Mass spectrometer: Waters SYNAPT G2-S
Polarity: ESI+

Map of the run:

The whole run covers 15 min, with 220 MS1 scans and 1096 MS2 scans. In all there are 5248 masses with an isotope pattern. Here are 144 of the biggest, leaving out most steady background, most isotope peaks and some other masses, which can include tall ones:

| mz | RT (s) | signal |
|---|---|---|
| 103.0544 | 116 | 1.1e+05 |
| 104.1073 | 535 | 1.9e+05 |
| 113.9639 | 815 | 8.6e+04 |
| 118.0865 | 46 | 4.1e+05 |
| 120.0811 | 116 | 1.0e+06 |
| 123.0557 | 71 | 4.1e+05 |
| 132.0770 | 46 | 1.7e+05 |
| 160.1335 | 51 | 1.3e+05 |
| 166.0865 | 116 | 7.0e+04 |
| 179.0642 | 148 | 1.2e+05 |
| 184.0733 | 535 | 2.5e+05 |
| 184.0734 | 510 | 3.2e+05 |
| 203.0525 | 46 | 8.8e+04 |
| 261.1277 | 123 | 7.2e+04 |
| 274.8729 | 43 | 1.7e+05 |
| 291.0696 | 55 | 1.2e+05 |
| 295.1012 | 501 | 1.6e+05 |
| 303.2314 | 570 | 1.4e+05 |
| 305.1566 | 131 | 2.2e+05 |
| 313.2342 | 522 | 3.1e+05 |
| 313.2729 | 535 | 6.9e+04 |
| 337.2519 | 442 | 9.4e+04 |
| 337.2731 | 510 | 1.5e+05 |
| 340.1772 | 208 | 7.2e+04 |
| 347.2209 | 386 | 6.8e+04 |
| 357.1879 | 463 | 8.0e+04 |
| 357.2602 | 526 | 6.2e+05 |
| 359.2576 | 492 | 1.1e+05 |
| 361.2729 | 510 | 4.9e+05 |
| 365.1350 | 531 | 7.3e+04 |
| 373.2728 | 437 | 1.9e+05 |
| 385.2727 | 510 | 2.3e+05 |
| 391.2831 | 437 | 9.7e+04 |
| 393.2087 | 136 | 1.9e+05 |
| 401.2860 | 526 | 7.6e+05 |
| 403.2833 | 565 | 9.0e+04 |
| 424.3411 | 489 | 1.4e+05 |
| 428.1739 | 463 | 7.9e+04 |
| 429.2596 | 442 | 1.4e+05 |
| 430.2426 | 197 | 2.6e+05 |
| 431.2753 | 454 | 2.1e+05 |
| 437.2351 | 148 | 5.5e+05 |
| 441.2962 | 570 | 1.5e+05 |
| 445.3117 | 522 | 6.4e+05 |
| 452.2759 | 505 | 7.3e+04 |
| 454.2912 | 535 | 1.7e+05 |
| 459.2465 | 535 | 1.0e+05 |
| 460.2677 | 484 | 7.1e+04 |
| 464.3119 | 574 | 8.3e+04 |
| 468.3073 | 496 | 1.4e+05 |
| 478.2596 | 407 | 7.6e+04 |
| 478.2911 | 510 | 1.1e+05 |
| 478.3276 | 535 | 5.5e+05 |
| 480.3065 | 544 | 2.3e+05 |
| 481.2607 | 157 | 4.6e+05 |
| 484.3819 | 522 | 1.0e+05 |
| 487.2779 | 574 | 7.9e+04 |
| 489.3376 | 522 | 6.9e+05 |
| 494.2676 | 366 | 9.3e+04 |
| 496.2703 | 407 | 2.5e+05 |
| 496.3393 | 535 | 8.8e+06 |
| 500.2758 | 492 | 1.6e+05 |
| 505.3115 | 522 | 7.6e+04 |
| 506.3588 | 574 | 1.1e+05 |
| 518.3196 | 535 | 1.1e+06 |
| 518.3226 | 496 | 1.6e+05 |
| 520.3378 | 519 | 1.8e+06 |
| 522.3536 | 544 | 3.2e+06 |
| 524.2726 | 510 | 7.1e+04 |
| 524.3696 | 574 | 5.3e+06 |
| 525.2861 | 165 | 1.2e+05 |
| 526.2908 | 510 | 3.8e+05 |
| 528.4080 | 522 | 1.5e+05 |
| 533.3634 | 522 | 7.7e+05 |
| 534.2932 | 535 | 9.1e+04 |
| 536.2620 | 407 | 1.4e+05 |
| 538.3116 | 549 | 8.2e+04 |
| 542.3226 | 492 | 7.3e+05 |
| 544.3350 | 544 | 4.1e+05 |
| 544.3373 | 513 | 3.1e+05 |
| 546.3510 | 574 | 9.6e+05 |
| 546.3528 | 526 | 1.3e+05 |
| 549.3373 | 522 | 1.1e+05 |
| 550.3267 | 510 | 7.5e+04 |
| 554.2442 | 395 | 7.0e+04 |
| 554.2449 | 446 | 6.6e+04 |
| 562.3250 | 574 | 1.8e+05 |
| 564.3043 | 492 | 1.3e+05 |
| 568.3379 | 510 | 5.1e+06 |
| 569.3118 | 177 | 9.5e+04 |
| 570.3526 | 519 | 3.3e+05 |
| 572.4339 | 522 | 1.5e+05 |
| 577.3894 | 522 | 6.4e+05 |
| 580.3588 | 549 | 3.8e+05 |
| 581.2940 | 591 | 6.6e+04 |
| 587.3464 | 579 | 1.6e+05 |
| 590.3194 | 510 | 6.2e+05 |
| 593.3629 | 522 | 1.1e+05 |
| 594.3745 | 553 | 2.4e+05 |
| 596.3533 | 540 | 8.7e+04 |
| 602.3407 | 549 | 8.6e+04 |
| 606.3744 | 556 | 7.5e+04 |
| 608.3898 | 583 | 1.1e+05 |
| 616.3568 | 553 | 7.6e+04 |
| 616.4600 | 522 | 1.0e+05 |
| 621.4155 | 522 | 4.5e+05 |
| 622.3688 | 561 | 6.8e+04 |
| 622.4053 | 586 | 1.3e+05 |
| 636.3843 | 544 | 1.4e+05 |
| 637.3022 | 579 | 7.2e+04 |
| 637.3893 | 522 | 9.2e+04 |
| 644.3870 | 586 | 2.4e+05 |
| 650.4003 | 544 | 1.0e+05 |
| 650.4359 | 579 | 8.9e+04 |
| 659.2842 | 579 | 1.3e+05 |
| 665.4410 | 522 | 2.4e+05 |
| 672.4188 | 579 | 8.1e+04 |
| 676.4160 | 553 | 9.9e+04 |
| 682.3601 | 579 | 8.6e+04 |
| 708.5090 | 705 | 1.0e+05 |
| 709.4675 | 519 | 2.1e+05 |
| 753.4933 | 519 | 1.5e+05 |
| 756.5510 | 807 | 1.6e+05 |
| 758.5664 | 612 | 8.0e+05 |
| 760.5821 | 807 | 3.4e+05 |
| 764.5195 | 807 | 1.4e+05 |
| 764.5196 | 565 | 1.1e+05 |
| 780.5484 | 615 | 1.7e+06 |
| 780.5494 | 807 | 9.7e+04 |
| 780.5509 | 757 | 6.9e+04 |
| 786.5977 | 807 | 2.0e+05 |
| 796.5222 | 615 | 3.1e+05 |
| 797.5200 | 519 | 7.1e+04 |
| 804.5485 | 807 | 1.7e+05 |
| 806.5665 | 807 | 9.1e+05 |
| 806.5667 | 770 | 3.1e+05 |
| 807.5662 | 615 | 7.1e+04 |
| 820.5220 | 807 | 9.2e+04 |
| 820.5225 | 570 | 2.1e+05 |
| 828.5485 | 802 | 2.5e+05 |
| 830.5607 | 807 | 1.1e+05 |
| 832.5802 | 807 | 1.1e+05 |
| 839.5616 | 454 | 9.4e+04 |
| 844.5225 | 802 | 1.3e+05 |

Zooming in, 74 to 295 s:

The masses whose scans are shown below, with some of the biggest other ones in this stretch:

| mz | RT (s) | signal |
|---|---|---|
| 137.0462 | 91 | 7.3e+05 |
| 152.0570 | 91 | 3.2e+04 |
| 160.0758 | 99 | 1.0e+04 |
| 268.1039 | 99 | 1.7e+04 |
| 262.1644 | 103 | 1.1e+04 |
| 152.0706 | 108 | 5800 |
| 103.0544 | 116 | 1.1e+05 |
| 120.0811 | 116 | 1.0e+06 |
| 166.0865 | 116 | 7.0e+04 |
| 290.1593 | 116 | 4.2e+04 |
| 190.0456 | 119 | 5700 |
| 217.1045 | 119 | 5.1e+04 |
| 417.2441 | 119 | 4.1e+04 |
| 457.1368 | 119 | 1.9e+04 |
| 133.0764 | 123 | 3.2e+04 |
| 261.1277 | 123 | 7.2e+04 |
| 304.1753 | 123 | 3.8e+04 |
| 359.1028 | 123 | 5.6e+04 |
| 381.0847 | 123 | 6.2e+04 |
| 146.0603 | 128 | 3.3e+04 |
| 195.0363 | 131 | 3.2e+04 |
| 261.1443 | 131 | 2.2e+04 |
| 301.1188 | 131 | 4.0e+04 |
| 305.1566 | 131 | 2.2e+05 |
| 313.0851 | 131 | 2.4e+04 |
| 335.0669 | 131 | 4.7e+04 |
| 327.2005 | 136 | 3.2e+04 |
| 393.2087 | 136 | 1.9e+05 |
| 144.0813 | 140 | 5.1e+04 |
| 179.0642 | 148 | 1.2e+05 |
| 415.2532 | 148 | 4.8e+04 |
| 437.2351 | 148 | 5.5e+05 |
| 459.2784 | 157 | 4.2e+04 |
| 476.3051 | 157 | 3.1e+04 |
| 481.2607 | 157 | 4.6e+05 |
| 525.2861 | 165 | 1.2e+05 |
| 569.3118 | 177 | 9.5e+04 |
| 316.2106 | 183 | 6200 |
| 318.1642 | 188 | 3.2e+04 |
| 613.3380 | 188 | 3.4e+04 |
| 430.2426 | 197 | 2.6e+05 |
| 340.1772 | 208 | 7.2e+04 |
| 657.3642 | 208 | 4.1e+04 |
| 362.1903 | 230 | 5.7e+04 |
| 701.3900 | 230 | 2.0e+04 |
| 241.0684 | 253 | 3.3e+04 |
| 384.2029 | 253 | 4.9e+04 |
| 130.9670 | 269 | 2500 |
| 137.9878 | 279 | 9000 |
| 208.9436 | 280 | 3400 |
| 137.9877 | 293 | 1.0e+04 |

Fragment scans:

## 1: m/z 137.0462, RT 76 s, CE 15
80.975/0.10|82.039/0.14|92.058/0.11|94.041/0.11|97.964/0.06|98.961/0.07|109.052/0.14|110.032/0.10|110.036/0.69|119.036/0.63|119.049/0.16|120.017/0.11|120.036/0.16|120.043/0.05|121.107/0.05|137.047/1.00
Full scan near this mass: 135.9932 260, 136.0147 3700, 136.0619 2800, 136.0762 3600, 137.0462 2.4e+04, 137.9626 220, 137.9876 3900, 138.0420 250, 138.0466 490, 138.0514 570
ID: Likely formula C5H4N4O ([M+H]+, ion C5H5N4O+). Confidence 0.83.
Peak formulas, by exact mass: 82.039: C3H4N3+ (C2HNO lost); 109.052: C4H5N4+ (CO lost); 110.036: C4H4N3O+ (HCN lost); 119.036: C5H3N4+ (H2O lost); 137.047: C5H5N4O+ precursor
Chance of each structure for C5H4N4O [M+H]+: Hypoxanthine, Oc1ncnc2nc[nH]c12 (34%); 2-Hydroxypurine, O=c1ncc2[nH]cnc2[nH]1 (3%); other (63%)

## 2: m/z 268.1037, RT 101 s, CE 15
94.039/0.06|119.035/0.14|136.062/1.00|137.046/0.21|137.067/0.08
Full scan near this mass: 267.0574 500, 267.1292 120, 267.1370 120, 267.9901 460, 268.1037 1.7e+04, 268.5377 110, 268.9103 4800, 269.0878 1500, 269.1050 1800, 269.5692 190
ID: [M+H]+, C10H13N5O4, Nc1ncnc2c1ncn2C1OC(CO)C(O)C1O, Adenosine [level 2].
Peak formulas, by exact mass: 94.039: C4H4N3+ (C6H10N2O4 lost); 119.035: C5H3N4+ (C5H11NO4 lost); 136.062: C5H6N5+ protonated adenine; 137.046: C5H5N4O+ (C5H9NO3 lost)

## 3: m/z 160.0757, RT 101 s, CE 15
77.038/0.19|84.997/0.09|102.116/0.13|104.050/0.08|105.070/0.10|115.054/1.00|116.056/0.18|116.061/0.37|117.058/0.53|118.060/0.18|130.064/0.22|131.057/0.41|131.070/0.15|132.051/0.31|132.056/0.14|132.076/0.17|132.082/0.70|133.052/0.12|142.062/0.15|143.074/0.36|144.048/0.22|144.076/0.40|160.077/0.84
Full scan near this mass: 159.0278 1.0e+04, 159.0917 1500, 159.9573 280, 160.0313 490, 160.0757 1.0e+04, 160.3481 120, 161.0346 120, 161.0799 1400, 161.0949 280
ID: Best ion formula, uncertain: C10H10NO+. May be an in-source fragment.

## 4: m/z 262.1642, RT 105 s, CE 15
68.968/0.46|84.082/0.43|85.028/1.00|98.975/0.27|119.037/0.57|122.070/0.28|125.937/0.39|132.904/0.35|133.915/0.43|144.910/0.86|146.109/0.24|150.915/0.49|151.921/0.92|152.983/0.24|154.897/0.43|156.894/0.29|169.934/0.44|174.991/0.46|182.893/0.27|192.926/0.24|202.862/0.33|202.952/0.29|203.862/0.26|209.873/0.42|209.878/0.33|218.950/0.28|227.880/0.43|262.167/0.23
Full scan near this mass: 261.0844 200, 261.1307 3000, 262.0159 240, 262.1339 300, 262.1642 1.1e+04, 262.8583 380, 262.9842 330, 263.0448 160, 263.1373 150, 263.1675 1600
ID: No confident formula. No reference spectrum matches.

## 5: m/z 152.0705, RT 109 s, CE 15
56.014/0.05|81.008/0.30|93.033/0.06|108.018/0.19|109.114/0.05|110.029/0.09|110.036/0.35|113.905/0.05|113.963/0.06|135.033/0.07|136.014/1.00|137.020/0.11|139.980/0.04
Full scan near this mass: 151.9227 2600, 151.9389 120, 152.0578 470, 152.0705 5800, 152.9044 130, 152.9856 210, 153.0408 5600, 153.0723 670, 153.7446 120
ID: Best ion formula, uncertain: C8H10NO2+. Some main peaks are unassigned, so the spectrum may be mixed.

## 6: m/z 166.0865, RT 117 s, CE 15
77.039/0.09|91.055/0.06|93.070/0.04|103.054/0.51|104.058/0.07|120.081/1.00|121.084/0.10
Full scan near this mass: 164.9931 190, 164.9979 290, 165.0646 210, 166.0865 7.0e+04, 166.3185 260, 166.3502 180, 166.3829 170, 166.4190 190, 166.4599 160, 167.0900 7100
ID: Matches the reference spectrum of Phenylalanine. Formula C9H11NO2, ion [M+H]+, structure NC(Cc1ccccc1)C(=O)O.
Peak formulas, by exact mass: 77.039: C6H5+ phenyl; 91.055: C7H7+ benzyl/tropylium; 93.070: C7H9+ (C2H3NO2 lost); 103.054: C8H7+ (CH5NO2 lost); 120.081: C8H10N+ phenylalanine immonium

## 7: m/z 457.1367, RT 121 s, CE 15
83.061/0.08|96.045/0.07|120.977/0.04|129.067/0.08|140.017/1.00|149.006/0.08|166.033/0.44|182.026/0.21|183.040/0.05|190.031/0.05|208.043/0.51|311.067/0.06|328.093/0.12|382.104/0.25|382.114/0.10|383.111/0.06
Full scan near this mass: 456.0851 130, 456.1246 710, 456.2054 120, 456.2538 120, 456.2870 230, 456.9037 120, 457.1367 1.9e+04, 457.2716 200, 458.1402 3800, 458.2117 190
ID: Likely acetaminophen glutathione conjugate, CC(=O)Nc1ccc(O)c(SCC(NC(=O)CCC(N)C(=O)O)C(=O)NCC(=O)O)c1 or a close isomer (C18H24N4O8S, [M+H]+). Confidence 0.71.
Peak formulas, by exact mass: 83.061: C4H7N2+; 96.045: C5H6NO+; 129.067: C5H9N2O2+; 140.017: C6H6NOS+; 149.006: C8H5OS+; 166.033: C8H8NOS+; 182.026: C6H6N4OS+•; 183.040: C7H7N2O4+; 208.043: C10H10NO2S+; 328.093: C16H14N3O5+

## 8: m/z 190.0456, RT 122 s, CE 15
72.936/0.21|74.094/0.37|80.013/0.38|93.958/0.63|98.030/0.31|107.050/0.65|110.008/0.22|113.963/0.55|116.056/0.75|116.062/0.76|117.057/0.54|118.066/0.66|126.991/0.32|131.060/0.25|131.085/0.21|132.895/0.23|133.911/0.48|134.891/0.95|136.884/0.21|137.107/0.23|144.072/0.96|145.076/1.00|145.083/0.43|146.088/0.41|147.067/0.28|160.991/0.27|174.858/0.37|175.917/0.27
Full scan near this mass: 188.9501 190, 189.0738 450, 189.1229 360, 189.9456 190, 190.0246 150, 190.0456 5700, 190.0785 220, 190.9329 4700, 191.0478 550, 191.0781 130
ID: No confident formula. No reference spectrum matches.

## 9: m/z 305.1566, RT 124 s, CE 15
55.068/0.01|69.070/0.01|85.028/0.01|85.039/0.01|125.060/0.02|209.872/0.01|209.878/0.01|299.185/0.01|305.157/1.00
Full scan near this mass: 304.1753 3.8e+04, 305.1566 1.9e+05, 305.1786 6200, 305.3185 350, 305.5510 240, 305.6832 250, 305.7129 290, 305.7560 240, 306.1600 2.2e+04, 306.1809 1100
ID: No confident formula. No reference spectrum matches.

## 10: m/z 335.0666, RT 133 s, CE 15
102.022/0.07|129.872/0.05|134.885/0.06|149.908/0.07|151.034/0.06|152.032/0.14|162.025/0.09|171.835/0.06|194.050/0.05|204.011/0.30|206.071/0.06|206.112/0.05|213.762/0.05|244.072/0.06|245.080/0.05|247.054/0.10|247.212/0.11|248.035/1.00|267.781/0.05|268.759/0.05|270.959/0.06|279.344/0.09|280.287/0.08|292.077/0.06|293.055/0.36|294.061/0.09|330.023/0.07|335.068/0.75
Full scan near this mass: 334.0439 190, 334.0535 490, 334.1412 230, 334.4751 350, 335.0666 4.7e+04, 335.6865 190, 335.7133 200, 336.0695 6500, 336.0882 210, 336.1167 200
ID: Best ion formula, uncertain: C13H16N2NaO5S+. Confidence 0.67.
Peak formulas, by exact mass: 152.032: C5H7NNaO3+ (C8H9NO2S lost); 245.080: C12H14NaO4+ (CH2N2OS lost); 247.054: C12H11N2O2S+; 248.035: C10H11NNaO3S+ (C3H5NO2 lost); 293.055: C11H14N2NaO4S+ (C2H2O lost); 335.068: C13H16N2NaO5S+ precursor
Chance of each structure for C13H16N2O5S [M+Na]+: Acetaminophen mercapturate, CC(=O)Nc1ccc(O)c(SCC(NC(C)=O)C(=O)O)c1 (44%); other (56%)

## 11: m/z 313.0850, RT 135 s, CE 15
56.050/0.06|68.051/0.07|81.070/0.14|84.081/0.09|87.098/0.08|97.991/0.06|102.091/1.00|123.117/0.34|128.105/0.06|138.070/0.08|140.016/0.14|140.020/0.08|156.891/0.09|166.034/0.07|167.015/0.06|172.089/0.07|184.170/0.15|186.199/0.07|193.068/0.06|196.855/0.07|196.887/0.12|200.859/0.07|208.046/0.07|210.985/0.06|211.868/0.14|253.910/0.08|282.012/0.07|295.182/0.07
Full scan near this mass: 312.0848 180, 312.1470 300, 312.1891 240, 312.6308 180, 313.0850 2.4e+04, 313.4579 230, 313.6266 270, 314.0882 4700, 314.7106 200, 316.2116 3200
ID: No confident formula. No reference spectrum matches.

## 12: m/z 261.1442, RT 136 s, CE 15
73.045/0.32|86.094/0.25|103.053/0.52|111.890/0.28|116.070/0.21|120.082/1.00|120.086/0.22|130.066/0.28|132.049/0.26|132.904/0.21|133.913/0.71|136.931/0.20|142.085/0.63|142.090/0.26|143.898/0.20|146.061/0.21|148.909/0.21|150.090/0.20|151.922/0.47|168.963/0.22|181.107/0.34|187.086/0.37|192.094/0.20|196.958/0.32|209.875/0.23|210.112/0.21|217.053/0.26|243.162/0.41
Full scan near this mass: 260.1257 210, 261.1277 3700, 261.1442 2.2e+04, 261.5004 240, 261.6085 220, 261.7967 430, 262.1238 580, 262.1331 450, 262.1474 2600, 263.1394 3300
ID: No confident formula. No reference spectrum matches.

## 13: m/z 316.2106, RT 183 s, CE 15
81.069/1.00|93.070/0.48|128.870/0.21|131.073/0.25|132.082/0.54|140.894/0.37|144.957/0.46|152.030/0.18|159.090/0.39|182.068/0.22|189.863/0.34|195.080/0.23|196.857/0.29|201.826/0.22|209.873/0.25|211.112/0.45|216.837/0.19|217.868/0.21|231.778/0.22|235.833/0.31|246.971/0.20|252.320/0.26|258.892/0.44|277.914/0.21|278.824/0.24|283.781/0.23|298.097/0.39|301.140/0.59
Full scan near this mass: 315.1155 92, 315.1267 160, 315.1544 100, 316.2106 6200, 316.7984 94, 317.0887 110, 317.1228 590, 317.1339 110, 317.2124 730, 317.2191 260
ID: Best ion formula, uncertain: C16H30NO5+. Some main peaks are unassigned, so the spectrum may be mixed.

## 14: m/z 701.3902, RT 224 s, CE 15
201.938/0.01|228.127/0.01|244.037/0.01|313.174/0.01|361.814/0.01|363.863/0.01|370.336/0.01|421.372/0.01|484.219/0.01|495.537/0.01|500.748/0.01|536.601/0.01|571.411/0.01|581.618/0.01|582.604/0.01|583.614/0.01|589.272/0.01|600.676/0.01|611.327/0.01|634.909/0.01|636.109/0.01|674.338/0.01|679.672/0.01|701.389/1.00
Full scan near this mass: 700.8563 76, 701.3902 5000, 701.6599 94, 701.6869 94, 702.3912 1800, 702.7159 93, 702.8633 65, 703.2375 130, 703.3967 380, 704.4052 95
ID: Best ion formula, uncertain: C30H62NaO16+. This ion alone may not settle the call.

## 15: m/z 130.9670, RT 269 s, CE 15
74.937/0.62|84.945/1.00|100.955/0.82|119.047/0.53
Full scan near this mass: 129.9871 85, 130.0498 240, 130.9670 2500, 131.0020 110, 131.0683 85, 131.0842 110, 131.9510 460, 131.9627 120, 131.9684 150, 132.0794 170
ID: Reads as inorganic or metal-containing ion. This scan alone may not settle the call. Confidence 0.73.

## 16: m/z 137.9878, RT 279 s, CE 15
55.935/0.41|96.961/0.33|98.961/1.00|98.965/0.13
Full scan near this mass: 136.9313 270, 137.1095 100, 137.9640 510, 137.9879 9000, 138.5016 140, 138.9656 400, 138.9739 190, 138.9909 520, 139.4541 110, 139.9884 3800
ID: Reads as inorganic or metal-containing ion. Confidence 0.80.

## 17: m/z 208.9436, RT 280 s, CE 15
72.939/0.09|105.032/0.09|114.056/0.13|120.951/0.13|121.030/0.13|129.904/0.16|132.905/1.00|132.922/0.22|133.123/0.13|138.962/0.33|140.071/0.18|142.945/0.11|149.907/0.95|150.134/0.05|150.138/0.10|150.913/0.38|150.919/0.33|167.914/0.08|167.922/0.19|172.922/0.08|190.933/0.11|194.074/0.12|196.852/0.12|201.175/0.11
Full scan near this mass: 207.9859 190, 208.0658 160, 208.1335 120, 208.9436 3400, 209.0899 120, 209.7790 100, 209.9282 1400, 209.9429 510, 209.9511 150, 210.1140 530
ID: Reads as inorganic or metal-containing ion. This scan alone may not settle the call. Confidence 0.78.

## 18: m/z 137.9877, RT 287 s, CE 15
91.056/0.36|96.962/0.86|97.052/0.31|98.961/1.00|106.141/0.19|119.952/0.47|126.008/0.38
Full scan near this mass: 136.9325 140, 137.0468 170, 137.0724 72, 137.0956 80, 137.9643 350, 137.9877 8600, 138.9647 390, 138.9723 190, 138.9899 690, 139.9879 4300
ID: Reads as inorganic or metal-containing ion. This scan alone may not settle the call. Confidence 0.78.

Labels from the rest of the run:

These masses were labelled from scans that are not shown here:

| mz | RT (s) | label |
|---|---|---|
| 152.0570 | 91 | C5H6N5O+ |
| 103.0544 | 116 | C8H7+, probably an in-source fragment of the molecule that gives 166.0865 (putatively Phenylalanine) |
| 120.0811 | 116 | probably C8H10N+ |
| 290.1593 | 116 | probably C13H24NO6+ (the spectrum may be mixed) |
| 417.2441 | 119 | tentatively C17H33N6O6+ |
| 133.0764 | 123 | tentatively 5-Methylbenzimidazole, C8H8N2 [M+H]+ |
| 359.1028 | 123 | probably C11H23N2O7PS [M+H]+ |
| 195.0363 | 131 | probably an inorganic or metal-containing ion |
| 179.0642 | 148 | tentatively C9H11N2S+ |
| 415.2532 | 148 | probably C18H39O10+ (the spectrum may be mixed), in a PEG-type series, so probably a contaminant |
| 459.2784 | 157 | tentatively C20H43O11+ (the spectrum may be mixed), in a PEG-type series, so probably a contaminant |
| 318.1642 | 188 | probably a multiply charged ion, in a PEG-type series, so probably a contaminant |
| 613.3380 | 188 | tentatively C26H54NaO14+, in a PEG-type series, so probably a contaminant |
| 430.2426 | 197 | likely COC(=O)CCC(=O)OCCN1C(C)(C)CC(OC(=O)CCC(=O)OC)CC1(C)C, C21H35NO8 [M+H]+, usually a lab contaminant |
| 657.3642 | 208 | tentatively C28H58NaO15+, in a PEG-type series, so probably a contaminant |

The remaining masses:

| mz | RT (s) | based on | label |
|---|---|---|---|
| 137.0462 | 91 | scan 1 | probably C5H4N4O [M+H]+ |
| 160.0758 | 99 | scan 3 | tentatively C10H10NO+ |
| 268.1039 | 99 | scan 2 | putatively Adenosine, C10H13N5O4 [M+H]+ |
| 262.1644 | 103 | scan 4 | unlabelled |
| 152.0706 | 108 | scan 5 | tentatively C8H10NO2+ (the spectrum may be mixed) |
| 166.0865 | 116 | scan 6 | putatively Phenylalanine, C9H11NO2 [M+H]+ |
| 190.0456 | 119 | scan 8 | unlabelled |
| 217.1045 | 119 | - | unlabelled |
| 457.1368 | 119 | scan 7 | likely acetaminophen glutathione conjugate or an isomer, C18H24N4O8S [M+H]+ |
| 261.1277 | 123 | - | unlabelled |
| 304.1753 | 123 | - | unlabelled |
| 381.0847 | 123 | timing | probably [M+Na]+ of the molecule that gives 359.1028 (C11H23N2O7PS) |
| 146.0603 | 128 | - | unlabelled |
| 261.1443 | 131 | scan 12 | unlabelled |
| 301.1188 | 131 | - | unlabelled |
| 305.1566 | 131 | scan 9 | unlabelled |
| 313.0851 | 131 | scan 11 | unlabelled |
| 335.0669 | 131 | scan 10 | tentatively C13H16N2NaO5S+ |
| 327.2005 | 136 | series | likely an ethoxylated polymer, one of a series 44.026 Da apart in neutral mass |
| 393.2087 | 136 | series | likely an ethoxylated polymer, one of a series 44.026 Da apart in neutral mass |
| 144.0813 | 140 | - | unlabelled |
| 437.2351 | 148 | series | likely an ethoxylated polymer, one of a series 44.026 Da apart in neutral mass |
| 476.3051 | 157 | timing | probably [M+NH4]+ of the molecule that gives 459.2784 (tentatively C20H42O11), in a PEG-type series, so probably a contaminant |
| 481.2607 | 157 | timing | probably [M+Na]+ of the molecule that gives 459.2784 (tentatively C20H42O11), in a PEG-type series, so probably a contaminant |
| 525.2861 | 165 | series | likely an ethoxylated polymer, one of a series 44.026 Da apart in neutral mass |
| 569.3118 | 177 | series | likely an ethoxylated polymer, one of a series 44.026 Da apart in neutral mass |
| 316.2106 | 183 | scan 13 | tentatively C16H30NO5+ (the spectrum may be mixed) |
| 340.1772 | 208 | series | likely an ethoxylated polymer, one of a series 44.026 Da apart in neutral mass |
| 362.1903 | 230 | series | likely an ethoxylated polymer, one of a series 44.026 Da apart in neutral mass |
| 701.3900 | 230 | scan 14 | tentatively C30H62NaO16+, in a PEG-type series, so probably a contaminant |
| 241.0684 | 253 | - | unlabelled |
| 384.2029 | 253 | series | likely an ethoxylated polymer, one of a series 44.026 Da apart in neutral mass |
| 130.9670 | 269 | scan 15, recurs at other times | probably an inorganic or metal-containing ion (perhaps background, or a peak's tail) |
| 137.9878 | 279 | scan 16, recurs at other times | probably an inorganic or metal-containing ion (perhaps background, or a peak's tail) |
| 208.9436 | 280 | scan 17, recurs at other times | probably an inorganic or metal-containing ion (perhaps background, or a peak's tail) |
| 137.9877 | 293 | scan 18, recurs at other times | probably an inorganic or metal-containing ion (perhaps background, or a peak's tail) |

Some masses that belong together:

- At 116 s, 2 masses probably come from one molecule, putatively Phenylalanine (C9H11NO2): 166.0865 [M+H]+ and 103.0544 fragment.
- At 123 s, 2 masses probably come from one molecule, C11H23N2O7PS: 359.1028 [M+H]+ and 381.0847 [M+Na]+.
- At 157 s, 3 masses probably come from one molecule, C20H42O11, in a PEG-type series, so probably a contaminant: 459.2784 [M+H]+, 481.2607 [M+Na]+ and 476.3051 [M+NH4]+.